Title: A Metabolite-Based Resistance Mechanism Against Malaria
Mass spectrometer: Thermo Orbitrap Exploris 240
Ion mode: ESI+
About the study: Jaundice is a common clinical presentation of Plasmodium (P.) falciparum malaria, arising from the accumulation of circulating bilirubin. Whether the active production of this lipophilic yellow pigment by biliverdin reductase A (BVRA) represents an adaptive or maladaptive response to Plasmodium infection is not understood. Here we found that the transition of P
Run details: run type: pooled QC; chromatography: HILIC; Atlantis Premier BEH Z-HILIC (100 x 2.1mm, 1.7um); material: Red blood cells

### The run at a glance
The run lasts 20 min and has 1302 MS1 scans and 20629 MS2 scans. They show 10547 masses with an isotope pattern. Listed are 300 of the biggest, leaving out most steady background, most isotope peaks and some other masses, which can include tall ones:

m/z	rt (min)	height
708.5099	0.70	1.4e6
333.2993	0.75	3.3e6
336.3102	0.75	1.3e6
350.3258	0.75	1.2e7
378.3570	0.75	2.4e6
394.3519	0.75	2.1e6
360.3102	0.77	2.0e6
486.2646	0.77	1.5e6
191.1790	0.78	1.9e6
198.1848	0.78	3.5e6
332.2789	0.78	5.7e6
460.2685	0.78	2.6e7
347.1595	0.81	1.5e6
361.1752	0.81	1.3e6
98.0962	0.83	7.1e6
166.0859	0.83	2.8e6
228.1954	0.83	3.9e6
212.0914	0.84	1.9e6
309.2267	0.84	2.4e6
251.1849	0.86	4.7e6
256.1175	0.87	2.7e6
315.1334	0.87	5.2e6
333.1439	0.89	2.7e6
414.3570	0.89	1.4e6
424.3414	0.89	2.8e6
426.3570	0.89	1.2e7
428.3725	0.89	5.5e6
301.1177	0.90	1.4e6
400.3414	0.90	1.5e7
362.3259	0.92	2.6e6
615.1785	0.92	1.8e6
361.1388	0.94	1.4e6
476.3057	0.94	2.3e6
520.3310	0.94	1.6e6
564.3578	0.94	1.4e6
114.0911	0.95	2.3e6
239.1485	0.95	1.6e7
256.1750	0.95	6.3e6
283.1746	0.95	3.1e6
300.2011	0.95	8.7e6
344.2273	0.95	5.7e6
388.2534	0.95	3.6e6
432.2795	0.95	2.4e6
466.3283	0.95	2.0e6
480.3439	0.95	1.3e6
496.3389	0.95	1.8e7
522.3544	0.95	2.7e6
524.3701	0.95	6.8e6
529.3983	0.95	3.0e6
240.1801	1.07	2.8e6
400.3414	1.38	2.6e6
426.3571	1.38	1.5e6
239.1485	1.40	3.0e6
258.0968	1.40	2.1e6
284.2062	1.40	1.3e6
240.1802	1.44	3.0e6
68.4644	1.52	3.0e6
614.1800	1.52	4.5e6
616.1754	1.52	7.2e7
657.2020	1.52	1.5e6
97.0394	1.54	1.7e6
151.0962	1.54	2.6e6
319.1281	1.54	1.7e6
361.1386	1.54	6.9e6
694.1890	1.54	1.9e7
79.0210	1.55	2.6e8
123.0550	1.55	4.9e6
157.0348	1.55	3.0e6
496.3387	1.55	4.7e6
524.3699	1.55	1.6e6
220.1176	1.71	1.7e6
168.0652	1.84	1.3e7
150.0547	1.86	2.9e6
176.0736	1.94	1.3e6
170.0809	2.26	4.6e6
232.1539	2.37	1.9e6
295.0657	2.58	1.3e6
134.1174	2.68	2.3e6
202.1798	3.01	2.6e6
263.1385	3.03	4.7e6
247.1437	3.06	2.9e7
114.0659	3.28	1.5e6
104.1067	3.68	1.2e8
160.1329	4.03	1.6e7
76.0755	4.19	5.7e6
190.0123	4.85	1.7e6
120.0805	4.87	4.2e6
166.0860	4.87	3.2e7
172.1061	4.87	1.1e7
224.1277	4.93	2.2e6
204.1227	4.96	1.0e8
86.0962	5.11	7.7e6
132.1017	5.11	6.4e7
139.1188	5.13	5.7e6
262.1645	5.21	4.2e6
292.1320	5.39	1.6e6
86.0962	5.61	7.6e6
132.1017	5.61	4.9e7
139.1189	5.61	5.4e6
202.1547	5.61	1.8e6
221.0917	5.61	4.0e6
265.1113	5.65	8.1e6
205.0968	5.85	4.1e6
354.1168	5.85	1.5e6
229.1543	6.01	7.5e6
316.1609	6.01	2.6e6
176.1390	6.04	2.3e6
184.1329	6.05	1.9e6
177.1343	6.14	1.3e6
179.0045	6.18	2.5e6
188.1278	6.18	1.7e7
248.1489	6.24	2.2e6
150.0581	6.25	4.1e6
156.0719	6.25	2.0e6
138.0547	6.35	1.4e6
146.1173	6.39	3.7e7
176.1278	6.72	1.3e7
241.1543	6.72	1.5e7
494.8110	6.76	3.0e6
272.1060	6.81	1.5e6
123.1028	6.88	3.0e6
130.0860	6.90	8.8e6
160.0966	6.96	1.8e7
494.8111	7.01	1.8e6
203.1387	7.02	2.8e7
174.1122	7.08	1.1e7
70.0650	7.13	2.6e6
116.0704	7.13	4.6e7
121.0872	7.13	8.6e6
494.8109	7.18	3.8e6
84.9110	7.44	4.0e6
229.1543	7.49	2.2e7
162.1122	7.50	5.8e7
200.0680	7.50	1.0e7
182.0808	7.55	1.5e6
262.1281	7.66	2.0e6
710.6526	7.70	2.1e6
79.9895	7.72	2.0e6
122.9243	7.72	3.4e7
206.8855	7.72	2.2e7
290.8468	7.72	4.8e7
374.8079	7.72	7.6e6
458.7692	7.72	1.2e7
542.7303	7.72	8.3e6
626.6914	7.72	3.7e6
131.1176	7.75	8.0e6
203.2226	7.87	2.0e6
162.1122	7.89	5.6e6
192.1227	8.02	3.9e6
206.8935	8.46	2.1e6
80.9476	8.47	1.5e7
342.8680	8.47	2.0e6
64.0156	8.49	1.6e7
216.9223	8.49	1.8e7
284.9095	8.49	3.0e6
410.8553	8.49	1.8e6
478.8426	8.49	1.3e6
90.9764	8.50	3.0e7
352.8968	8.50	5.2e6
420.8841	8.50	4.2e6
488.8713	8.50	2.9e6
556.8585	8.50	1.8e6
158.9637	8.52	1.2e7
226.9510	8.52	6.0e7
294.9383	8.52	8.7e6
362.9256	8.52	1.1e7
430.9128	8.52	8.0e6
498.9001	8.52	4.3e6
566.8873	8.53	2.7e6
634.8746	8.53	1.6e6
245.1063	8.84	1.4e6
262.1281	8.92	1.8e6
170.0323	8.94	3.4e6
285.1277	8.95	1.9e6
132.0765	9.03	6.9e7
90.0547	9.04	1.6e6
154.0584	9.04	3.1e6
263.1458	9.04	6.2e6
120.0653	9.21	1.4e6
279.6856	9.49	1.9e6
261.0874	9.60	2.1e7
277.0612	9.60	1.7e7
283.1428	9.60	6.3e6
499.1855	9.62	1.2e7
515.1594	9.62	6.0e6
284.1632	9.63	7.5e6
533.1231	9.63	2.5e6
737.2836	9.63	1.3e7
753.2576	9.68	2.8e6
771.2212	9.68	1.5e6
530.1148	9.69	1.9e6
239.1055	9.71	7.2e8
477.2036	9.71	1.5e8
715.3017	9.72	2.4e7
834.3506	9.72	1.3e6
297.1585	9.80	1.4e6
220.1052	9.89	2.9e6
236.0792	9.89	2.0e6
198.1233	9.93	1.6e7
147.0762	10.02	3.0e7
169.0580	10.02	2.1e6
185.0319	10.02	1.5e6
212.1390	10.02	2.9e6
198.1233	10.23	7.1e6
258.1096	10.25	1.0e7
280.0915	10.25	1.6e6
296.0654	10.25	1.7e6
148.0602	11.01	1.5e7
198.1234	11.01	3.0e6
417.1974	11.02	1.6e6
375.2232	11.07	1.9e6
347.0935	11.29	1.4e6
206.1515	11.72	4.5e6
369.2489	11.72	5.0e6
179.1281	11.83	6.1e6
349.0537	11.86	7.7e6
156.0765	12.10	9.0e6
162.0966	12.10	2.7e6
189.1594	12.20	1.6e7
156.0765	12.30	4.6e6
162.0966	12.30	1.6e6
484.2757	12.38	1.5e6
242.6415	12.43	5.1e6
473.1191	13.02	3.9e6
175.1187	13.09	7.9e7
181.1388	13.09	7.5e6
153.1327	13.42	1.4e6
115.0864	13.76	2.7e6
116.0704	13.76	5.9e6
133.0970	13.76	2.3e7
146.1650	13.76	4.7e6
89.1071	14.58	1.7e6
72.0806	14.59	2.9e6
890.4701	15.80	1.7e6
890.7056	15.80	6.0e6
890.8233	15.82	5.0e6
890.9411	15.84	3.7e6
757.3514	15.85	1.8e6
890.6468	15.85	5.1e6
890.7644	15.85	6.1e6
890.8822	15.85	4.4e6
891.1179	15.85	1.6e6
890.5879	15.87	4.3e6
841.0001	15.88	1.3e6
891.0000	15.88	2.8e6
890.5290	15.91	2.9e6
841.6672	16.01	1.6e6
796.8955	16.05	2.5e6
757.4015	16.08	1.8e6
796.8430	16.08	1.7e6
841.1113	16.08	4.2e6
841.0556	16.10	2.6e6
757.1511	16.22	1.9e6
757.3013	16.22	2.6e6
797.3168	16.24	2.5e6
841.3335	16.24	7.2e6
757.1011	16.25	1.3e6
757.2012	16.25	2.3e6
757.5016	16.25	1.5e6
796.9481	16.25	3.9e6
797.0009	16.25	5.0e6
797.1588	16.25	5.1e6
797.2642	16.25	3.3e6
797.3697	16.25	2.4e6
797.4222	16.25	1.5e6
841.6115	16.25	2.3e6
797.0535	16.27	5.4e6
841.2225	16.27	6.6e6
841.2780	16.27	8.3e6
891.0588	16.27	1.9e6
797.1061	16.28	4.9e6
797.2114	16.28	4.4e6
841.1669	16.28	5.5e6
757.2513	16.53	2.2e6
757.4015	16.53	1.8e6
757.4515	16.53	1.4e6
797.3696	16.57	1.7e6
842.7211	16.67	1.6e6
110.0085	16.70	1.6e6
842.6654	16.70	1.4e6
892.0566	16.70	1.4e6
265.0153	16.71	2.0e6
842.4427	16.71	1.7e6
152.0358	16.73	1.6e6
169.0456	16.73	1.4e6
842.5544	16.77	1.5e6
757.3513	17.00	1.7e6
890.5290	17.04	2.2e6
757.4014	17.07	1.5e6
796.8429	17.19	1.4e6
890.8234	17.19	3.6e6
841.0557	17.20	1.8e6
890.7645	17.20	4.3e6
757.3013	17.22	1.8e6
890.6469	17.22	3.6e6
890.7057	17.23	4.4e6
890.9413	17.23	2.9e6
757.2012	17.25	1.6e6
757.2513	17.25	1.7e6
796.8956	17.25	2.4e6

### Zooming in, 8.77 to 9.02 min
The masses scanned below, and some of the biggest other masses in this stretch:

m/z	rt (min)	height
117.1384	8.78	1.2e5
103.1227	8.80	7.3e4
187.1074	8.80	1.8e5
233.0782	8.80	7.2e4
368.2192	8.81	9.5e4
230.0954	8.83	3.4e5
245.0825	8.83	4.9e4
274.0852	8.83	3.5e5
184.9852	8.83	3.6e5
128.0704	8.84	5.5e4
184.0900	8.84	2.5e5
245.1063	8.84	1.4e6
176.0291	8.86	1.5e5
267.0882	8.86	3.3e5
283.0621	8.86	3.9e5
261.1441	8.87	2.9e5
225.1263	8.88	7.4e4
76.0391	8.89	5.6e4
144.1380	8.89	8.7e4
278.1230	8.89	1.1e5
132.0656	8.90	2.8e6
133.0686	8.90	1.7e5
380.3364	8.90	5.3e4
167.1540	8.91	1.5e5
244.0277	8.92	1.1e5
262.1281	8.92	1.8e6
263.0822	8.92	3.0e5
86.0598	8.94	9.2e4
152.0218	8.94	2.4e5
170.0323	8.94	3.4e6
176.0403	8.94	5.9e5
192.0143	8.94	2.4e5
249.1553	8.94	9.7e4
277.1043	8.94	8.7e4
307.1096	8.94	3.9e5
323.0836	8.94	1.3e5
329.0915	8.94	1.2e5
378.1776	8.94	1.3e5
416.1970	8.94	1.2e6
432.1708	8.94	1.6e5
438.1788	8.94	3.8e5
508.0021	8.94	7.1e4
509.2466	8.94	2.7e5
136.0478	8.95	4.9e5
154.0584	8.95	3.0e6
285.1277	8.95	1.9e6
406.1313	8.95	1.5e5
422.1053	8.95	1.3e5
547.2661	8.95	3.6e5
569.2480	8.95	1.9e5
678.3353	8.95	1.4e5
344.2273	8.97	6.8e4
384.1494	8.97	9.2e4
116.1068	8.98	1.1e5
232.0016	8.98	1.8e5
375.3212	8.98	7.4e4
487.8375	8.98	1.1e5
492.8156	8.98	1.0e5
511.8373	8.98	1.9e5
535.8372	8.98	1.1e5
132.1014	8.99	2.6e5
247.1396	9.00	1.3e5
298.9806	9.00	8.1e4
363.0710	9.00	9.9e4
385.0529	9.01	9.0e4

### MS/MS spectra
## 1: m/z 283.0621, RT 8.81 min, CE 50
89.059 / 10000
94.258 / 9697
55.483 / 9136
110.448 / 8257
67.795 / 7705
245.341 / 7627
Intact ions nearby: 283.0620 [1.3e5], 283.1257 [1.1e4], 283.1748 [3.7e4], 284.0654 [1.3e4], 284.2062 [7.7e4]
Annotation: The ion is C9H16KN4O2S+. This ion alone may not settle the call. Some main peaks are unassigned, so the spectrum may be mixed.

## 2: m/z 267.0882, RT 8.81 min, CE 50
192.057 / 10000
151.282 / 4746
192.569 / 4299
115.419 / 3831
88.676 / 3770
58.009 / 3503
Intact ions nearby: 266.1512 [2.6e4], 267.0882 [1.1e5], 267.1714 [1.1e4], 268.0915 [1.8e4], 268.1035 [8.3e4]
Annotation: Comes out with scan 1, and together they fit one molecule, C9H16N4O2S, as [M+K]+ there and [M+Na]+ here. That would make the ion C9H16N4NaO2S+.

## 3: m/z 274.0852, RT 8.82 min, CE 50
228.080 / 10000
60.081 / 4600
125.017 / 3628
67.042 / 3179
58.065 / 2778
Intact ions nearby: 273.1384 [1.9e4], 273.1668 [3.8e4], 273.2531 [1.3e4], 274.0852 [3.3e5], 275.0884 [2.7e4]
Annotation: Best ion formula, uncertain: C10H16N3O4S+.
Annotated peaks: 228.080 C9H14N3O2S+ (CH2O2 lost) | 125.017 C5H5N2S+ | 60.081 C3H10N+ | 58.065 C3H8N+

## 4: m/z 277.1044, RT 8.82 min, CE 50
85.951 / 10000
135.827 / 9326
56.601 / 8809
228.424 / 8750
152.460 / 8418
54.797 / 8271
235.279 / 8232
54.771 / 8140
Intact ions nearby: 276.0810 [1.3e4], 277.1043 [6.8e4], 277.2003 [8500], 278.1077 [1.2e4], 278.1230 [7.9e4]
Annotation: The ion is C10H22KO6+. This ion alone may not settle the call. Some main peaks are unassigned, so the spectrum may be mixed.

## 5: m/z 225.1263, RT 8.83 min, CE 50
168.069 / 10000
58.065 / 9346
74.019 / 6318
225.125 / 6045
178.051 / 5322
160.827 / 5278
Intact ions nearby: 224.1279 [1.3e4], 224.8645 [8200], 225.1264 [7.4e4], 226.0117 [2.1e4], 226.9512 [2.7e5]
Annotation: The ion is C8H21N2O3S+. A better scan would help confirm this.
Annotated peaks: 225.125 precursor | 168.069 C5H14NO3S+ (C3H7N lost) | 58.065 C3H8N+

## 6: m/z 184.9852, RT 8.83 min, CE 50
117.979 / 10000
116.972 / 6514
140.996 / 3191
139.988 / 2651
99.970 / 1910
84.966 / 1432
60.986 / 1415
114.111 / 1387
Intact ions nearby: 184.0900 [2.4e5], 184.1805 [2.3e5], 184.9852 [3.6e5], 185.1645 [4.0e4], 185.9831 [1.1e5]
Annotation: Likely inorganic or metal-containing ion.

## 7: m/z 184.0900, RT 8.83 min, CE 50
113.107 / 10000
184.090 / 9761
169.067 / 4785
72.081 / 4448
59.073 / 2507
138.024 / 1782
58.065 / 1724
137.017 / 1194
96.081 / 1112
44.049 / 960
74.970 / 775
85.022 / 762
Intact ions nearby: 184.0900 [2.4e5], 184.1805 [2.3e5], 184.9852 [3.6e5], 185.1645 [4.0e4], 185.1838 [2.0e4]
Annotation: Best ion formula, uncertain: C8H14N3S+. This spectrum alone may not be enough to confirm it. The spectrum may be mixed.
Annotated peaks: 184.090 precursor | 169.067 C7H11N3S+• | 138.024 C6H6N2S+• | 113.107 C6H13N2+ (C2HNS lost) | 96.081 C6H10N+ (C2H4N2S lost) | 72.081 C4H10N+ | 58.065 C3H8N+ | 44.049 C2H6N+

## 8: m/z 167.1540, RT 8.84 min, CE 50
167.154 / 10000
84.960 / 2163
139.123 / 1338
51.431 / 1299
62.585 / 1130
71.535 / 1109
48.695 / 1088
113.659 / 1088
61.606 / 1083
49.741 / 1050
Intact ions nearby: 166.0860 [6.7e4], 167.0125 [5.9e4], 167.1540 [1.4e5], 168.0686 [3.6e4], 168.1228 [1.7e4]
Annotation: The ion is C10H19N2+. A better scan would help confirm this.

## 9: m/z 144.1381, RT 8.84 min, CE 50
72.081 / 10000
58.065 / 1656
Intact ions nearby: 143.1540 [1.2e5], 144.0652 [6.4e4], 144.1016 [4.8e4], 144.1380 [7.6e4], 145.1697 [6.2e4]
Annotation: C8H18NO+; most likely C8H17NO as [M+H]+. No structure assigned. The spectrum may be mixed.
Annotated peaks: 72.081 C4H10N+ (C4H8O lost) | 58.065 C3H8N+ (C5H10O lost)

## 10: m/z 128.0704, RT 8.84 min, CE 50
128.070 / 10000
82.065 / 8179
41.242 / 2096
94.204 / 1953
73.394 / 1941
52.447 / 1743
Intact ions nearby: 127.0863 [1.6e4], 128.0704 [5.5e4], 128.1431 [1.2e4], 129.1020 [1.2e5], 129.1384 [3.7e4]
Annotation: The ion is C6H10NO2+. A better scan would help confirm this.
Annotated peaks: 128.070 precursor | 82.065 C5H8N+ (CH2O2 lost)
Structure candidates, most likely first: O=C(O)C1=NCCCC1 as [M+H]+: 0.28 | Isoguvacine, O=C(O)C1=CCNCC1 as [M+H]+: 0.06 | O=C(O)C1CCC(O)CN1 as [M+H-H2O]+: 0.04 | 4-Methylene-proline, C=C1CNC(C(=O)O)C1 as [M+H]+: 0.04 | none of these: 0.58

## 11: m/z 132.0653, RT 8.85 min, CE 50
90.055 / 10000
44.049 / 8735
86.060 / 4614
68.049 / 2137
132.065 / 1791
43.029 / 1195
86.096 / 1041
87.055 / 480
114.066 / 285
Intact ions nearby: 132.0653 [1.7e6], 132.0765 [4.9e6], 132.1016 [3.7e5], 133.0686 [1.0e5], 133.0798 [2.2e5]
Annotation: [M+H]+ of C5H9NO3; best candidate, uncertain: N-acetylalanine, CC(=O)NC(C)C(=O)O. Likely class: Carboxylic acids and derivatives. The spectrum may be mixed.
Annotated peaks: 132.065 precursor | 90.055 C3H8NO2+ (C2H2O lost) | 86.060 C4H8NO+ (CH2O2 lost) | 68.049 C4H6N+ (CH2O2 + H2O lost) | 44.049 C2H6N+ (C3H4O3 lost)
Structure candidates for C5H9NO3 [M+H]+, most likely first: N-acetylalanine, CC(=O)NC(C)C(=O)O: 0.70 | none of these: 0.30

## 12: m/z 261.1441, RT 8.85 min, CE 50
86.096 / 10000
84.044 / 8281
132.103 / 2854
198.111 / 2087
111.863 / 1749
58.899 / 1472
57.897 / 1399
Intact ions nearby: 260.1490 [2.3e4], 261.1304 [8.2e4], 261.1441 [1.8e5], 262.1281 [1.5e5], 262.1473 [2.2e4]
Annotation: The ion is C11H21N2O5+. A better scan would help confirm this.
Annotated peaks: 132.103 C6H14NO2+ | 86.096 C5H12N+ | 84.044 C4H6NO+
Structure candidates for C11H20N2O5 [M+H]+, most likely first: gamma-Glu-Ile, CCC(C)C(NC(=O)CCC(N)C(=O)O)C(=O)O: 0.25 | 2-[[(4S)-4-amino-4-carboxybutanoyl]amino]hexanoic acid, CCCCC(NC(=O)CCC(N)C(=O)O)C(=O)O: 0.09 | Glu-Leu, CC(C)CC(NC(=O)C(N)CCC(=O)O)C(=O)O: 0.09 | gamma-Glutamylleucine, CC(C)CC(NC(=O)CCC(N)C(=O)O)C(=O)O: 0.05 | none of these: 0.52

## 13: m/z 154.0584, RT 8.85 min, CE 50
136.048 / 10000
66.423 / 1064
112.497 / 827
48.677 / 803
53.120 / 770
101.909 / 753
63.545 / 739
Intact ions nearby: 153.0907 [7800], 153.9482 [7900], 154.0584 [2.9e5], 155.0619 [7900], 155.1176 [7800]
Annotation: The ion is C4H9N3NaO2+. A better scan would help confirm this.
Annotated peaks: 136.048 C4H7N3NaO+ (H2O lost)
Structure candidates for C4H9N3O2 [M+Na]+, most likely first: Creatine, CN(CC(=O)O)C(=N)N: 0.14 | 3-Guanidinopropionic acid, NC(N)=NCCC(=O)O: 0.04 | none of these: 0.82

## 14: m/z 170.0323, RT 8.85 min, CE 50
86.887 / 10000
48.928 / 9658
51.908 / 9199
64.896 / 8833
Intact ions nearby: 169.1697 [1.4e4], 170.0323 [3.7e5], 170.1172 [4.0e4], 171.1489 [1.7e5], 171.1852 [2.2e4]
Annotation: Elutes with scan 13, and together they fit one molecule, C4H9N3O2, as [M+Na]+ there and [M+K]+ here. The ion is then C4H9KN3O2+.

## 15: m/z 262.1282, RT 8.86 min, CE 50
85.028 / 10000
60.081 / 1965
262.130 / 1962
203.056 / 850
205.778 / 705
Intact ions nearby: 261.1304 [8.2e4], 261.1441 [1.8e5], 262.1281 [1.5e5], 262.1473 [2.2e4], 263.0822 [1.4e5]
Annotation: Probably CAR 4:1;O2, C11H19NO6, as [M+H]+.
Annotated peaks: 262.130 precursor | 85.028 C4H5O2+ | 60.081 C3H10N+

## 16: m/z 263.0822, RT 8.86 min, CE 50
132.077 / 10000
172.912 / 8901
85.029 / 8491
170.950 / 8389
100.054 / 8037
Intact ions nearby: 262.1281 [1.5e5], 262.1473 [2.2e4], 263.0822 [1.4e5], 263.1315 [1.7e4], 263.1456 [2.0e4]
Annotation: Best ion formula, uncertain: C8H20KN2O3S+. This ion alone may not settle the call.

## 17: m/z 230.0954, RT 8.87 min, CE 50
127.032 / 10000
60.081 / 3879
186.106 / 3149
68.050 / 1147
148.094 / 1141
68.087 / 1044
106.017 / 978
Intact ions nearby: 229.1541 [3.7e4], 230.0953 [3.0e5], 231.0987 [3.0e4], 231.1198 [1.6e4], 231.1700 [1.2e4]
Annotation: The ion is C9H16N3O2S+. Likely class: Carboxylic acids and derivatives.
Annotated peaks: 186.106 C8H16N3S+ (CO2 lost) | 127.032 C5H7N2S+ | 68.050 C4H6N+ | 60.081 C3H10N+

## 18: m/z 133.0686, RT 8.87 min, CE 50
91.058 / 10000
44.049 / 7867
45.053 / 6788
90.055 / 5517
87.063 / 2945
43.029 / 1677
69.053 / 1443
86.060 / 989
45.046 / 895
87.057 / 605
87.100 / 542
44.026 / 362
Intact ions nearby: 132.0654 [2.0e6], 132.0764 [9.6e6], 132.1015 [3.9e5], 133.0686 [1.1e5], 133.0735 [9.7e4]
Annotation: The ion is C5H10NO3+. The selected precursor is its M+1 isotope peak. The spectrum may be mixed.

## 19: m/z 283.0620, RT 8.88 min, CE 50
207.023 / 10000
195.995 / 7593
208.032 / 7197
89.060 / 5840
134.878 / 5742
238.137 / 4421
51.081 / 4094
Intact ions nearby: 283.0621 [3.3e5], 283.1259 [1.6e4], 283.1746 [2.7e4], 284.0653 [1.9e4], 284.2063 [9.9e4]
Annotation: The ion is C9H16KN4O2S+. This ion alone may not settle the call.
Annotated peaks: 207.023 C7H10KN3S+•

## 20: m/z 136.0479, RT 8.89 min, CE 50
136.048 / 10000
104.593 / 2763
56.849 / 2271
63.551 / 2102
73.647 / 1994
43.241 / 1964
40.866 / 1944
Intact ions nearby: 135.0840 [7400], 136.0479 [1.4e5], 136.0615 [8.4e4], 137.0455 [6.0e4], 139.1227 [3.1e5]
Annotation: Elutes with scan 13, which has this ion among its fragments, so it may be a piece formed before the scan. Without that clue: The ion is C4H7N3NaO+. This ion alone may not settle the call.

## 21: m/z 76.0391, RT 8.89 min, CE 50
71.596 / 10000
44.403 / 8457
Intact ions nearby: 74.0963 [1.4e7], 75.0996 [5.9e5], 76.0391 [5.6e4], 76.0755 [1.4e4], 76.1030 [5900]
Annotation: Best ion formula, uncertain: C2H6NO2+. A better scan would help confirm this. Some main peaks are unassigned, so the spectrum may be mixed.

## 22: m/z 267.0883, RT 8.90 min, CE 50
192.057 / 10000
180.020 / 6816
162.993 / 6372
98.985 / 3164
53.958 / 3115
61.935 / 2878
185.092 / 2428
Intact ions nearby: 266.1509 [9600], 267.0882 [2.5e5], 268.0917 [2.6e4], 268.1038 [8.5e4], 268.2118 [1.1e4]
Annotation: Appears at about the same time as scan 1, and together they fit one molecule, C9H16N4O2S, as [M+K]+ there and [M+Na]+ here. The ion is then C9H16N4NaO2S+.
Annotated peaks: 192.057 C7H11N3NaS+ (C2H5NO2 lost) | 180.020 C5H7N3NaOS+ (C4H9NO lost) | 162.993 C5H4N2NaOS+

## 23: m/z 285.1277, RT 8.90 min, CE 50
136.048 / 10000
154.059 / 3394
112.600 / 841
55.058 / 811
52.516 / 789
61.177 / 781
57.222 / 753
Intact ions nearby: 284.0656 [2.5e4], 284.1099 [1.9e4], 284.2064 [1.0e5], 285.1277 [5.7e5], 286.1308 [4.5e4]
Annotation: Appears at about the same time as scan 13, and together they fit one molecule, C4H9N3O2, as [M+Na]+ there and [2M+Na]+ here. [2M+Na]+ of C4H9N3O2; best candidate, uncertain: Creatine, CN(CC(=O)O)C(=N)N. Likely class: Carboxylic acids and derivatives. This ion alone may not settle the call.
Annotated peaks: 154.059 C4H9N3NaO2+ | 136.048 C4H7N3NaO+

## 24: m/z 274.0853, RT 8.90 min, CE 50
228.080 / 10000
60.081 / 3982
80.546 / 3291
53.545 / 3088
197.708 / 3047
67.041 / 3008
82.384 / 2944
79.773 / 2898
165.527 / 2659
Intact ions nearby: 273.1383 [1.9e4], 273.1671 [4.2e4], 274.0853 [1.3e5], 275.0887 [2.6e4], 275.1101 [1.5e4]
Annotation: Best ion formula, uncertain: C10H16N3O4S+. A better scan would help confirm this. Some main peaks are unassigned, so the spectrum may be mixed.

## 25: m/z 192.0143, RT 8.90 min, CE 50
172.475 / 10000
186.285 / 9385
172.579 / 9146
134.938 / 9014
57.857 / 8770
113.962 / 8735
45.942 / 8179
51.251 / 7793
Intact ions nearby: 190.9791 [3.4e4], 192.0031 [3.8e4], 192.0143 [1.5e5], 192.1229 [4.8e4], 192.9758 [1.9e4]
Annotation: Best ion formula, uncertain: C4H8KN3NaO2+. This ion alone may not settle the call. Some main peaks are unassigned, so the spectrum may be mixed.

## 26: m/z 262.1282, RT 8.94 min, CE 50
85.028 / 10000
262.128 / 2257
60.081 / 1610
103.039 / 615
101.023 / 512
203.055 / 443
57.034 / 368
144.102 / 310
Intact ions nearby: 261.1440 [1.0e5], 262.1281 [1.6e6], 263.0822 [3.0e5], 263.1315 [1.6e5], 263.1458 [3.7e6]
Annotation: [M+H]+ of CAR 4:1;O2, C11H19NO6; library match, given at the level the spectrum supports. Belongs to acylcarnitine.
Annotated peaks: 262.128 precursor | 203.055 C8H11O6+ (C3H9N lost) | 144.102 C7H14NO2+ | 103.039 C4H7O3+ | 101.023 C4H5O3+ | 85.028 C4H5O2+ | 60.081 C3H10N+ | 57.034 C3H5O+

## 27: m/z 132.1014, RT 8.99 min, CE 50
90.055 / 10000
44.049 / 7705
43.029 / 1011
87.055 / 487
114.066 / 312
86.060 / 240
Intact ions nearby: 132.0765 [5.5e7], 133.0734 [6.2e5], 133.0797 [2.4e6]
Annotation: C6H14NO2+; most likely C6H13NO2 as [M+H]+. No structure assigned. Likely class: Carboxylic acids and derivatives.
Annotated peaks: 90.055 C3H8NO2+ (C3H6 lost) | 44.049 C2H6N+ (C4H8O2 lost)
Structure candidates for C6H13NO2 [M+H]+, most likely first: 2-(propan-2-ylamino)propanoic acid, CC(C)NC(C)C(=O)O: 0.18 | Leucine, CC(C)CC(N)C(=O)O: 0.04 | none of these: 0.78

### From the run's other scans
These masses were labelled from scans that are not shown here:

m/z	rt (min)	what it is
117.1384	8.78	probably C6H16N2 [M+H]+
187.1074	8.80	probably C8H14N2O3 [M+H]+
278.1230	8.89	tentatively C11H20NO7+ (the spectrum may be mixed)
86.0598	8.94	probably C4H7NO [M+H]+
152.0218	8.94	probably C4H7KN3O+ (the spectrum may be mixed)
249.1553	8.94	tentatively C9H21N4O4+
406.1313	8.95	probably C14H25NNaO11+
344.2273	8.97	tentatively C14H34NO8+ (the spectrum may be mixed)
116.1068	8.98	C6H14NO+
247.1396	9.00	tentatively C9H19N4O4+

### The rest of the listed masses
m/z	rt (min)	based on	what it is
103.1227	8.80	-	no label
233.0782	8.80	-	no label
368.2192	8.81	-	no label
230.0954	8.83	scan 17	C9H16N3O2S+
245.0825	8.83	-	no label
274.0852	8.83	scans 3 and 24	tentatively C10H16N3O4S+
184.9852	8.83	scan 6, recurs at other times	probably an inorganic or metal-containing ion (perhaps background, or a peak's tail)
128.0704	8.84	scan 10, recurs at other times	probably C6H10NO2+ (perhaps background, or a peak's tail)
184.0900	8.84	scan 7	tentatively C8H14N3S+ (the spectrum may be mixed)
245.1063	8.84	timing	probably [M+H]+ of the molecule that gives 283.0621 (C9H16N4O2S)
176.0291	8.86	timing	probably [M+2Na-H]+ of the molecule that gives 132.0656 (tentatively N-acetylalanine)
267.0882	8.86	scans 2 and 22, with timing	probably [M+Na]+ of the molecule that gives 283.0621 (C9H16N4O2S)
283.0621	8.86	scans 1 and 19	probably C9H16KN4O2S+ (the spectrum may be mixed), which with 245.1063 and 267.0882 fits [M+K]+ of C9H16N4O2S
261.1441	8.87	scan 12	probably C11H21N2O5+
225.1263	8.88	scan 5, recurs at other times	probably C8H21N2O3S+ (perhaps background, or a peak's tail)
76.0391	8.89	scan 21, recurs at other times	tentatively C2H6NO2+ (the spectrum may be mixed) (perhaps background, or a peak's tail)
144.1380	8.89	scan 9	probably C8H17NO [M+H]+ (the spectrum may be mixed)
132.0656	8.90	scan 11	tentatively N-acetylalanine, C5H9NO3 [M+H]+ (the spectrum may be mixed)
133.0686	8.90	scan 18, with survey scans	probably an isotope peak of 132.0656
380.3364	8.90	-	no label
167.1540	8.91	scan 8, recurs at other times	probably C10H19N2+ (perhaps background, or a peak's tail)
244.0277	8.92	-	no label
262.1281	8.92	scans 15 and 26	likely CAR 4:1;O2, C11H19NO6 [M+H]+
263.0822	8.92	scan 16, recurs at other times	tentatively C8H20KN2O3S+ (perhaps background, or a peak's tail)
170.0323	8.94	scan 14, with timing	probably [M+K]+ of the molecule that gives 285.1277 (tentatively Creatine)
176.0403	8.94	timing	probably [M+2Na-H]+ of the molecule that gives 285.1277 (tentatively Creatine)
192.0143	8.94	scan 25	tentatively C4H8KN3NaO2+ (the spectrum may be mixed)
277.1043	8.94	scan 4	probably C10H22KO6+ (the spectrum may be mixed)
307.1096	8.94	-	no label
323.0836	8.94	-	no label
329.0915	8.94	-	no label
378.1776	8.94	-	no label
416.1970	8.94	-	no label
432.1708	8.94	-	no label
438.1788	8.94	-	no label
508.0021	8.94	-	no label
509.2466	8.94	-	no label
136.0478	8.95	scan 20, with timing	C4H7N3NaO+, probably an in-source fragment of the molecule that gives 285.1277 (tentatively Creatine)
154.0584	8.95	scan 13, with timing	probably [M+Na]+ of the molecule that gives 285.1277 (tentatively Creatine)
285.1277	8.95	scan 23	tentatively Creatine, C4H9N3O2 [2M+Na]+
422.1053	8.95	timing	probably [M+K]+ of the molecule that gives 406.1313 (C14H25NO11)
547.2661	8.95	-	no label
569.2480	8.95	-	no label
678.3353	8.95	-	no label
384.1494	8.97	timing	probably [M+H]+ of the molecule that gives 406.1313 (C14H25NO11)
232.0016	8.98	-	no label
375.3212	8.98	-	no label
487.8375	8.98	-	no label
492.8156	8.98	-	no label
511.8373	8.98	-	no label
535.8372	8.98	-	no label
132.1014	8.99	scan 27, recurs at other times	probably C6H13NO2 [M+H]+ (perhaps background, or a peak's tail)
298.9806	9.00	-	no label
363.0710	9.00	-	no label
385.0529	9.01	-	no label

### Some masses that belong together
- At 8.86 min, 3 masses probably come from one molecule, C9H16N4O2S: 283.0621 [M+K]+, 245.1063 [M+H]+ and 267.0882 [M+Na]+.
- At 8.90 min, 2 masses probably come from one molecule, tentatively N-acetylalanine (C5H9NO3): 132.0656 [M+H]+ and 176.0291 [M+2Na-H]+.
- At 8.95 min, 5 masses probably come from one molecule, tentatively Creatine (C4H9N3O2): 285.1277 [2M+Na]+, 154.0584 [M+Na]+, 170.0323 [M+K]+, 176.0403 [M+2Na-H]+ and 136.0478 fragment.
- At 8.95 min, 3 masses probably come from one molecule, C14H25NO11: 406.1313 [M+Na]+, 384.1494 [M+H]+ and 422.1053 [M+K]+.